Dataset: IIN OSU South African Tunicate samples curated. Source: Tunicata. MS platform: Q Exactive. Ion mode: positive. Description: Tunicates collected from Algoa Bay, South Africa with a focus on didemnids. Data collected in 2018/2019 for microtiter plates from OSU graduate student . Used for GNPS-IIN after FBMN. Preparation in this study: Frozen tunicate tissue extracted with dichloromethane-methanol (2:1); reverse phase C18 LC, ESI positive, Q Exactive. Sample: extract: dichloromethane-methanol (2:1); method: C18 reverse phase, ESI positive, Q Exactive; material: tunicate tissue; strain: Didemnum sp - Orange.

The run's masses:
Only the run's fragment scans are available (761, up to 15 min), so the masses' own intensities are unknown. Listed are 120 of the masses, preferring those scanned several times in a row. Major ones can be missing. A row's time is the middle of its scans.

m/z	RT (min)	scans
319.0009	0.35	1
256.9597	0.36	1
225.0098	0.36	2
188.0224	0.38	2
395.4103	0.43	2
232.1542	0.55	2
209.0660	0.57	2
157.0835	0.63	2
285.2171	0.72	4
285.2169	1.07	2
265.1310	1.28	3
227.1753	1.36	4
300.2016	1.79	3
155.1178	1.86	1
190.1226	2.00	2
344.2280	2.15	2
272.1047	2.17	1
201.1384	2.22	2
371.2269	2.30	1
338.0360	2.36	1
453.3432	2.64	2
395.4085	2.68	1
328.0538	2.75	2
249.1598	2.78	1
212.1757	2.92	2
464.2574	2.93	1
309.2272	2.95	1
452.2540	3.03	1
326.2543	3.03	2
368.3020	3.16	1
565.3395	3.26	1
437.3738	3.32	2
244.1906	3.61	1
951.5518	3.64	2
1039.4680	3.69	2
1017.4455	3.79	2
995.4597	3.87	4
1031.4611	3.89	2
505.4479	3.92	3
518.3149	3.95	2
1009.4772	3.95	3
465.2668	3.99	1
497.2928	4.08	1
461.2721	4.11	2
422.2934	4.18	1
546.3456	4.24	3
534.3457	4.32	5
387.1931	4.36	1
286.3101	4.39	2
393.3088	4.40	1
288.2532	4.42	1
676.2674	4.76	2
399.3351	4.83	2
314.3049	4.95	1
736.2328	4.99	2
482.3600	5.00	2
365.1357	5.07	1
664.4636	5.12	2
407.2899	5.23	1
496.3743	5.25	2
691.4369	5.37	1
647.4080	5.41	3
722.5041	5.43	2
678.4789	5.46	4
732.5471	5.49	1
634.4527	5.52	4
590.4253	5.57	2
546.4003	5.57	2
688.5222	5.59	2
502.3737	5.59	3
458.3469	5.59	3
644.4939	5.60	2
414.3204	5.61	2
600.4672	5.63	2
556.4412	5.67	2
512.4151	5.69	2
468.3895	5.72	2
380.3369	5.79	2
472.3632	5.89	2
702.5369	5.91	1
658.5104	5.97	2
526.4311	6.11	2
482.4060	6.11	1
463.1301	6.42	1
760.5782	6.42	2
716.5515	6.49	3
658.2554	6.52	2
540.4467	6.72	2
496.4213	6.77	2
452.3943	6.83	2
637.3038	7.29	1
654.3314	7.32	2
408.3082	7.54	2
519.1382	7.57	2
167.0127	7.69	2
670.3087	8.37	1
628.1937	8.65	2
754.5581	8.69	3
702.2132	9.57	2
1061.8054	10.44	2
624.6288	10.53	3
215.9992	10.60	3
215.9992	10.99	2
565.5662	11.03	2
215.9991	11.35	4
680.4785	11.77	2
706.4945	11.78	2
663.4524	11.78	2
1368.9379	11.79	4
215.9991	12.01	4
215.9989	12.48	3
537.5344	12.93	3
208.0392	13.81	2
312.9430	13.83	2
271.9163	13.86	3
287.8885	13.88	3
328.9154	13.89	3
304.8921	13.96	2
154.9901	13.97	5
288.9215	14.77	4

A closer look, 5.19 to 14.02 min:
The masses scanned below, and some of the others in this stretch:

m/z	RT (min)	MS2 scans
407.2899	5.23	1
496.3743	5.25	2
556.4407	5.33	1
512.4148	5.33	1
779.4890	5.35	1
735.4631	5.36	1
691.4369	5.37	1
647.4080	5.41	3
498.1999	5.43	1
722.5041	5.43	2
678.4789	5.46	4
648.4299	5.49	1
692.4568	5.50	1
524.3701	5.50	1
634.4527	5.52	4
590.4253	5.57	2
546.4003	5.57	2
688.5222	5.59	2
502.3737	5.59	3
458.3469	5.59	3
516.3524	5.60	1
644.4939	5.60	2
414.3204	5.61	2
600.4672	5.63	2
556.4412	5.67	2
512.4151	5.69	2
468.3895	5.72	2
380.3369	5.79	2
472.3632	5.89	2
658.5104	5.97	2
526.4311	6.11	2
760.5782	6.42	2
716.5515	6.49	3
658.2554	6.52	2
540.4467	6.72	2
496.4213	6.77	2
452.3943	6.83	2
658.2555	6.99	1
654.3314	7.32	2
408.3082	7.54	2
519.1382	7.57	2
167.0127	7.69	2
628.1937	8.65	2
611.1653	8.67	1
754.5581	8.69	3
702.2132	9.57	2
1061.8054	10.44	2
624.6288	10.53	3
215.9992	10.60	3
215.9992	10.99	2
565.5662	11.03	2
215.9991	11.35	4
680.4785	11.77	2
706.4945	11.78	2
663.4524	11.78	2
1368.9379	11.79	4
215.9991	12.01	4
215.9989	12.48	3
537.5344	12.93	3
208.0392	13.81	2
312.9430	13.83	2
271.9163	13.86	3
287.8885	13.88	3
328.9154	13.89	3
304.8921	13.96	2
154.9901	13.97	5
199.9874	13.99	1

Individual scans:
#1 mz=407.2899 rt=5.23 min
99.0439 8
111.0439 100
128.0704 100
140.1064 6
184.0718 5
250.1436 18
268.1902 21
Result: Likely Ypaoamide B, COC(=CC(=O)N1C(=O)C=CC1CC(C)C)CCNC(=O)CCCCC(C)(C)C (C23H38N2O4, [M+H]+). Confidence 0.74. Likely class: Carboxylic acids and derivatives.
Annotated peaks: 268.1902 C15H26NO3+ (*C(=O)C=C(CCNC(=O)CCCCC(C)(C)C)OC) | 250.1436 C14H20NO3+ (*CCC(=CC(=O)N1C(=O)C=CC1CC(C)C)OC) | 140.1064 C8H14NO+ (*N1C(=O)C=CC1CC(C)C) | 128.0704 C6H10NO2+ | 111.0439 C6H7O2+ | 99.0439 C5H7O2+
Ranked candidates for C23H38N2O4 [M+H]+: Ypaoamide B, COC(=CC(=O)N1C(=O)C=CC1CC(C)C)CCNC(=O)CCCCC(C)(C)C 0.74 | none of these 0.26

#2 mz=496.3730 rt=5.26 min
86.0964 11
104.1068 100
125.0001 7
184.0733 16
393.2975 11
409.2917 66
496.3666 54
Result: By mass alone: 104.1068 C5H14NO+, 86.0964 C5H12N+. No confident formula. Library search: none.

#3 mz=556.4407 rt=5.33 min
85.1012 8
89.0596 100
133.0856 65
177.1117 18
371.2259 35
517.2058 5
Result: Likely Octaethylene glycol monododecyl ether, CCCCCCCCCCCCOCCOCCOCCOCCOCCOCCOCCOCCO or a close isomer (C28H58O9, [M+NH4]+). Confidence 0.75. Likely class: Organooxygen compounds.
Annotated peaks: 371.2259 C16H35O9+ | 177.1117 C8H17O4+ | 133.0856 C6H13O3+ | 89.0596 C4H9O2+ | 85.1012 C6H13+

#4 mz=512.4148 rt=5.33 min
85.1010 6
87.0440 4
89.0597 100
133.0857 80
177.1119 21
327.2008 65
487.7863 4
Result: C26H58NO8+; most likely C26H54O8 as [M+NH4]+. No structure assigned. Confidence 0.96. Likely class: Organooxygen compounds.
Annotated peaks: 327.2008 C14H31O8+ | 177.1119 C8H17O4+ | 133.0857 C6H13O3+ | 89.0597 C4H9O2+ | 87.0440 C4H7O2+ | 85.1010 C6H13+

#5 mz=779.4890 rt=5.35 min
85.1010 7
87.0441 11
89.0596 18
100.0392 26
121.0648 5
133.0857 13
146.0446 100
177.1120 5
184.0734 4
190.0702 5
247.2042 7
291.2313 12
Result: By mass alone: 146.0446 C5H8NO4+, 133.0857 C6H13O3+, 100.0392 C4H6NO2+, 89.0596 C4H9O2+, 87.0441 C4H7O2+, 85.1010 C6H13+. No confident formula. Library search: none.

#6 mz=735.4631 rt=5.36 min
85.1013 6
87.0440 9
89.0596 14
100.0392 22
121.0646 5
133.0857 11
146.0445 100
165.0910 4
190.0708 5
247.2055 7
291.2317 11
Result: By mass alone: 146.0445 C5H8NO4+, 133.0857 C6H13O3+, 100.0392 C4H6NO2+, 89.0596 C4H9O2+, 87.0440 C4H7O2+, 85.1013 C6H13+. No confident formula. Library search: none.

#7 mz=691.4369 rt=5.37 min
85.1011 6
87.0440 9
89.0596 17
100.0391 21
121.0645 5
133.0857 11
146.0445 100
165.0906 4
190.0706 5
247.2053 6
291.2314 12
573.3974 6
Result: By mass alone: 146.0445 C5H8NO4+, 133.0857 C6H13O3+, 121.0645 C8H9O+, 100.0391 C4H6NO2+, 89.0596 C4H9O2+, 87.0440 C4H7O2+, 85.1011 C6H13+. No confident formula. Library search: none.

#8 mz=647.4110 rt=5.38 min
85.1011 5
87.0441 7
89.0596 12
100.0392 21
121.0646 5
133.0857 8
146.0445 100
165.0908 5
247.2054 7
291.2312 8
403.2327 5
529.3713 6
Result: By mass alone: 146.0445 C5H8NO4+, 133.0857 C6H13O3+, 121.0646 C8H9O+, 100.0392 C4H6NO2+, 89.0596 C4H9O2+, 87.0441 C4H7O2+, 85.1011 C6H13+. No confident formula. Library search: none.

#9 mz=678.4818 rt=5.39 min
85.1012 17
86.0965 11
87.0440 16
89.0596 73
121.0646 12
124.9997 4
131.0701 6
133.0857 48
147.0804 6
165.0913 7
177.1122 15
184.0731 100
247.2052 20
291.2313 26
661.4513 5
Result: By mass alone: 165.0913 C10H13O2+, 133.0857 C6H13O3+, 131.0701 C6H11O3+, 121.0646 C8H9O+, 89.0596 C4H9O2+, 87.0440 C4H7O2+, 86.0965 C5H12N+, 85.1012 C6H13+. No confident formula. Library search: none.

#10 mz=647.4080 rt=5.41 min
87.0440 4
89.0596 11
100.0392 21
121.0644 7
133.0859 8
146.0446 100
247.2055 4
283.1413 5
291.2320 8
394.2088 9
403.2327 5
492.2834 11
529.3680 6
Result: A weak lead: PC 23:0;O, C31H62NO9P, [M+Na]+. What was isolated is the M+1 isotope of that ion. Confidence 0.52.

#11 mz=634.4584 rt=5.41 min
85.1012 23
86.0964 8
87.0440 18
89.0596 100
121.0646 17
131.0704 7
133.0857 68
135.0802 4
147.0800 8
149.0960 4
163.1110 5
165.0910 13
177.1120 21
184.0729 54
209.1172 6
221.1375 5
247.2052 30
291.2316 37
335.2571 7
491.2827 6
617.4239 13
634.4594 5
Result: By mass alone: 165.0910 C10H13O2+, 133.0857 C6H13O3+, 131.0704 C6H11O3+, 121.0646 C8H9O+, 89.0596 C4H9O2+, 87.0440 C4H7O2+, 86.0964 C5H12N+, 85.1012 C6H13+. No confident formula. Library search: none.

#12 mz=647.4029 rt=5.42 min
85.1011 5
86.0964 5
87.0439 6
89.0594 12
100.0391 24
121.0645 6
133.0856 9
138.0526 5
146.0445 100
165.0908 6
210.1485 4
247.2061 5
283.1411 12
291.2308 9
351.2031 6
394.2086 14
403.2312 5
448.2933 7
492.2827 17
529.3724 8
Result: By mass alone: 165.0908 C10H13O2+, 146.0445 C5H8NO4+, 133.0856 C6H13O3+, 121.0645 C8H9O+, 100.0391 C4H6NO2+, 89.0594 C4H9O2+, 87.0439 C4H7O2+. No confident formula. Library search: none.

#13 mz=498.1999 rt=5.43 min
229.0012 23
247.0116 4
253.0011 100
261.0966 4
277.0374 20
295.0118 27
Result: Formula candidates: C23H33ClN3O7+ 0.10. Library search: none.

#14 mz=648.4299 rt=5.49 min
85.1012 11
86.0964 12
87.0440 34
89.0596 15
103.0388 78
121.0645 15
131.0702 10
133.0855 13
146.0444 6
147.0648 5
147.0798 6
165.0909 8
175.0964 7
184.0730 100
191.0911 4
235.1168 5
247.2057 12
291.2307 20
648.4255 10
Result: By mass alone: 165.0909 C10H13O2+, 147.0798 C10H11O+, 146.0444 C5H8NO4+, 133.0855 C6H13O3+, 131.0702 C6H11O3+, 121.0645 C8H9O+, 103.0388 C4H7O3+, 89.0596 C4H9O2+, 87.0440 C4H7O2+, 86.0964 C5H12N+, 85.1012 C6H13+. No confident formula. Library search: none.

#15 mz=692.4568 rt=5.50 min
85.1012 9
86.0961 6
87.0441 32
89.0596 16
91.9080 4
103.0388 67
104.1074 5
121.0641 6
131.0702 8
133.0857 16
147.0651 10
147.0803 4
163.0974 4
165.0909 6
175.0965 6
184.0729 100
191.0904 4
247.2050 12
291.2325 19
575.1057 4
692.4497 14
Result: By mass alone: 165.0909 C10H13O2+, 147.0651 C6H11O4+, 133.0857 C6H13O3+, 131.0702 C6H11O3+, 103.0388 C4H7O3+, 89.0596 C4H9O2+, 87.0441 C4H7O2+, 86.0961 C5H12N+, 85.1012 C6H13+. No confident formula. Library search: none.

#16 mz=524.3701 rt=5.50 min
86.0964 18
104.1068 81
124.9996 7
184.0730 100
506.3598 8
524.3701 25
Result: lysophosphatidylcholine; LPC 18:0; C26H54NO7P; [M+H]+.
Annotated peaks: 524.3701 precursor | 506.3598 C26H53NO6P+ (H2O lost) | 184.0730 C5H15NO4P+ | 124.9996 C2H6O4P+ | 104.1068 C5H14NO+ | 86.0964 C5H12N+

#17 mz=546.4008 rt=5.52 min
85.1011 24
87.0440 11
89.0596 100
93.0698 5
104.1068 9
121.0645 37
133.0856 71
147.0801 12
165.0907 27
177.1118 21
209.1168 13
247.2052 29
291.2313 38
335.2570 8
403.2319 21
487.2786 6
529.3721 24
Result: Ion formula C29H56NO8+; adduct and structure open. Confidence 1.00. Likely class: Benzene and substituted derivatives.
Annotated peaks: 529.3721 C29H53O8+ (NH3 lost) | 403.2319 C20H35O8+ | 291.2313 C19H31O2+ | 247.2052 C17H27O+ | 209.1168 C12H17O3+ | 165.0907 C10H13O2+ | 147.0801 C10H11O+ | 121.0645 C8H9O+ | 93.0698 C7H9+ | 87.0440 C4H7O2+ | 85.1011 C6H13+

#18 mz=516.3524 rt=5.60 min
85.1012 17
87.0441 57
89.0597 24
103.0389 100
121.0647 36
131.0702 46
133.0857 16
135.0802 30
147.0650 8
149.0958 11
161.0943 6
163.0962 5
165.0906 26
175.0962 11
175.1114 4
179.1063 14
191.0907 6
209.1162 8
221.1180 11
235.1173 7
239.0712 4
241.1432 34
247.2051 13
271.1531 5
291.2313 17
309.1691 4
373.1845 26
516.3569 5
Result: [M+NH4]+ of C27H46O8; a weak lead is CCCCCCCCCc1ccc(OCCOCCOCCOCCOCCOCC(=O)O)cc1 or something close to it. Confidence 0.52.
Annotated peaks: 516.3569 precursor | 373.1845 C18H29O8+ | 291.2313 C19H31O2+ | 271.1531 C14H23O5+ | 247.2051 C17H27O+ | 241.1432 C13H21O4+ | 235.1173 C10H19O6+ | 209.1162 C12H17O3+ | 191.0907 C8H15O5+ | 179.1063 C11H15O2+ | 175.1114 C12H15O+ | 175.0962 C8H15O4+ | 165.0906 C10H13O2+ | 163.0962 C7H15O4+ | 149.0958 C10H13O+ | 147.0650 C6H11O4+ | 135.0802 C9H11O+ | 131.0702 C6H11O3+ | 121.0647 C8H9O+ | 103.0389 C4H7O3+ | 87.0441 C4H7O2+ | 85.1012 C6H13+
Ranked candidates for C27H46O8 [M+NH4]+: CCCCCCCCCc1ccc(OCCOCCOCCOCCOCCOCC(=O)O)cc1 0.42 | CCC(C)CCC(CC)c1ccc(OCCOCCOCCOCCOCCOCC(=O)O)cc1 0.08 | none of these 0.50

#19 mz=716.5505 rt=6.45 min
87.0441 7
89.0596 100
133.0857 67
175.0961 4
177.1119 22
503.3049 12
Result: C36H78NO12+; most likely C36H74O12 as [M+NH4]+. No structure assigned. Confidence 0.77. Likely class: Organooxygen compounds.
Annotated peaks: 503.3049 C22H47O12+ | 177.1119 C8H17O4+ | 175.0961 C8H15O4+ | 133.0857 C6H13O3+ | 89.0596 C4H9O2+ | 87.0441 C4H7O2+
Ranked candidates for C36H74O12 [M+NH4]+: CCCCCCCCCCCCCCOCCOCCOCCOCCOCCOCCOCCOCCOCCOCCOCCO 0.46 | none of these 0.54

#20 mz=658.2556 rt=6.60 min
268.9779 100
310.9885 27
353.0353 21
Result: Formula candidates: C27H48NO13S2+ 0.83. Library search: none.

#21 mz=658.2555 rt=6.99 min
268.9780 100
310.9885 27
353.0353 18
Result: No confident formula. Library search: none.

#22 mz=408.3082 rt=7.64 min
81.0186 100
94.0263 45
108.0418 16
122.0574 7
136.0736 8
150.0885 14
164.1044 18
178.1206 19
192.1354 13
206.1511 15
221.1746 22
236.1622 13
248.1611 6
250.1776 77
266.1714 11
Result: Formula candidates: C22H43NNaO4+ 0.09. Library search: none.

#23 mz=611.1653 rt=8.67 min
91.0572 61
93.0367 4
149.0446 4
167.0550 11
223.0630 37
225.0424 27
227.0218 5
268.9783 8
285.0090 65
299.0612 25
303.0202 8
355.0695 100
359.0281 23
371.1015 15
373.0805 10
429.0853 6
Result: Reads as siloxane background ion. Confidence 0.95.

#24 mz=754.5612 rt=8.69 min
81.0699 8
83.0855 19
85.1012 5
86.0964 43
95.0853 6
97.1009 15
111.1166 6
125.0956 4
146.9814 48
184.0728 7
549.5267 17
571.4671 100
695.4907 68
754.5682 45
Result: By mass alone: 111.1166 C8H15+, 97.1009 C7H13+, 95.0853 C7H11+, 86.0964 C5H12N+, 85.1012 C6H13+, 83.0855 C6H11+, 81.0699 C6H9+. No confident formula. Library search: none.

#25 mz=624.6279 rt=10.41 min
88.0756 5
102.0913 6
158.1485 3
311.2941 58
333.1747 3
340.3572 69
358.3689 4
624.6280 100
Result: C40H82NO3+; most likely C40H81NO3 as [M+H]+. No structure assigned. Confidence 0.94.
Annotated peaks: 624.6280 precursor | 340.3572 C22H46NO+ | 311.2941 C20H39O2+ | 102.0913 C5H12NO+ | 88.0756 C4H10NO+

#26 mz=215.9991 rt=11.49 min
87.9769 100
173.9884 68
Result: Reads as inorganic or metal-containing ion. Confidence 0.65.

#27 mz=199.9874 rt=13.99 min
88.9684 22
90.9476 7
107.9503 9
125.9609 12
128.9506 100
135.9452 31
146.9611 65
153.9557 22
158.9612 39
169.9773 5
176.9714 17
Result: Reads as inorganic or metal-containing ion. Confidence 0.80.

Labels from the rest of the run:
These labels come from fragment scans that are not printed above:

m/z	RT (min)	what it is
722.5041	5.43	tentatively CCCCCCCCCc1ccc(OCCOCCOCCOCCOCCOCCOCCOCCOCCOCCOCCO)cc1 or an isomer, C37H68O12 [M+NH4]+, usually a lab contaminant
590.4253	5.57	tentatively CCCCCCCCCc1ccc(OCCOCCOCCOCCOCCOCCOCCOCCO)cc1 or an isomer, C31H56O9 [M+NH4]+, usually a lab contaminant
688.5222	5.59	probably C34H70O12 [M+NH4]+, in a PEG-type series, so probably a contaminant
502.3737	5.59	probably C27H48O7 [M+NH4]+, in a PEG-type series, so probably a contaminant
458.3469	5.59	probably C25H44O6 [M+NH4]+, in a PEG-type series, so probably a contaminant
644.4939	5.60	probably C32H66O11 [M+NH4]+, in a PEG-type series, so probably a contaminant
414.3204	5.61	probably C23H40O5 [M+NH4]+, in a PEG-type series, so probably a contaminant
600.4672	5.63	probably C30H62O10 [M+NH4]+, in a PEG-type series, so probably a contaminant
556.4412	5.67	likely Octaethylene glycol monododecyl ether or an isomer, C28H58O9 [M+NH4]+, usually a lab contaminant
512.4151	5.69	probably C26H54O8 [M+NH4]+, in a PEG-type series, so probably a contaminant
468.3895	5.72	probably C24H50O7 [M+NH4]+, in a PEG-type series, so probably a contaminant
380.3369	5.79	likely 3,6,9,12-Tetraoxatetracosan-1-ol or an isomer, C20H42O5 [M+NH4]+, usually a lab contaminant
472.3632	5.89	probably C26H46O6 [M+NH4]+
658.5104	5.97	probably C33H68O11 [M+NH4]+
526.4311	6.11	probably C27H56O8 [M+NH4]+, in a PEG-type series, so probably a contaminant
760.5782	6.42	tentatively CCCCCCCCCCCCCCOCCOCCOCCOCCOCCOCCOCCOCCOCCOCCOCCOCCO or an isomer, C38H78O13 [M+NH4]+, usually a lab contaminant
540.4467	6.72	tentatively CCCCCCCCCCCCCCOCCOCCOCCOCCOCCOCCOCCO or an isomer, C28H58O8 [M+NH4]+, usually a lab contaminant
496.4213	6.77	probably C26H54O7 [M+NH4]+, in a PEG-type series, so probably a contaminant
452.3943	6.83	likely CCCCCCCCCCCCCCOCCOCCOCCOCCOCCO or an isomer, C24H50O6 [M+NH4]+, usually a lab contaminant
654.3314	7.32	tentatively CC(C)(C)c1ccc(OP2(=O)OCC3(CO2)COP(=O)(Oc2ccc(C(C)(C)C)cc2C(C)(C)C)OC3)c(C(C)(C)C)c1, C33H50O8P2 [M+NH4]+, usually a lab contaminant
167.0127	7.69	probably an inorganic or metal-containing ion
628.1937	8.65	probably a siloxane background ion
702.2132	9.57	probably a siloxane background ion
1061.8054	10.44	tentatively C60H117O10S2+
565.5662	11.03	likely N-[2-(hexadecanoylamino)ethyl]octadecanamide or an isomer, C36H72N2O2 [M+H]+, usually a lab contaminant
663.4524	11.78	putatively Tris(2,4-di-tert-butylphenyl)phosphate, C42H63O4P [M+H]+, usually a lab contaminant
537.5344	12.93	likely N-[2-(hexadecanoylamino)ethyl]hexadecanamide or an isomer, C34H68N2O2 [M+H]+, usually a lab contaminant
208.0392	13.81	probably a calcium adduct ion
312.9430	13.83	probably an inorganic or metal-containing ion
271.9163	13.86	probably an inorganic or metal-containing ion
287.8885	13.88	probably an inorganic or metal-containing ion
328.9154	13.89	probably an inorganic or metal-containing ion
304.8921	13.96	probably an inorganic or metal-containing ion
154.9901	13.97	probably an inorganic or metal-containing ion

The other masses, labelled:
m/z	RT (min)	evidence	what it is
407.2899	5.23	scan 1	likely Ypaoamide B, C23H38N2O4 [M+H]+
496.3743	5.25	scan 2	no label
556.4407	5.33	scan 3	likely Octaethylene glycol monododecyl ether or an isomer, C28H58O9 [M+NH4]+, usually a lab contaminant
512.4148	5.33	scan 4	probably C26H54O8 [M+NH4]+, in a PEG-type series, so probably a contaminant
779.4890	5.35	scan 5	no label
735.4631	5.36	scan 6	no label
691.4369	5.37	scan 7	no label
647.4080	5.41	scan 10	perhaps an isotope peak of C31H62NNaO9P+
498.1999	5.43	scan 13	no label
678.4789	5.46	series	probably a PEG-type polymer or detergent, in a series with steps of C2H4O
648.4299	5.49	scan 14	no label
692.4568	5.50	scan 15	no label
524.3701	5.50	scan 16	LPC 18:0, C26H54NO7P [M+H]+
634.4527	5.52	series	probably a PEG-type polymer or detergent, in a series with steps of C2H4O
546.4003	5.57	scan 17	C29H56NO8+, in a PEG-type series, so probably a contaminant
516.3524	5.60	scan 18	tentatively CCCCCCCCCc1ccc(OCCOCCOCCOCCOCCOCC(=O)O)cc1 or an isomer, C27H46O8 [M+NH4]+, usually a lab contaminant
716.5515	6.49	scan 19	probably C36H74O12 [M+NH4]+, in a PEG-type series, so probably a contaminant
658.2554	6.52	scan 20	no label
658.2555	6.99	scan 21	no label
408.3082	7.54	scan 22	no label
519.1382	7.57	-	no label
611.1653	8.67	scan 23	probably a siloxane background ion
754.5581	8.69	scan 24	no label
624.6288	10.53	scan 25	probably C40H81NO3 [M+H]+
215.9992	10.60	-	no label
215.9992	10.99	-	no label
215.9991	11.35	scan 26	probably an inorganic or metal-containing ion
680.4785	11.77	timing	probably [M+NH4]+ of the molecule that gives 663.4524 (putatively Tris(2,4-di-tert-butylphenyl)phosphate), usually a lab contaminant
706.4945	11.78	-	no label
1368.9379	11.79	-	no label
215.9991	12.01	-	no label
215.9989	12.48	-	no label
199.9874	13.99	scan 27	probably an inorganic or metal-containing ion

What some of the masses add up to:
- At 11.78 min, 2 masses probably come from one molecule, putatively Tris(2,4-di-tert-butylphenyl)phosphate (C42H63O4P), usually a lab contaminant: 663.4524 [M+H]+ and 680.4785 [M+NH4]+.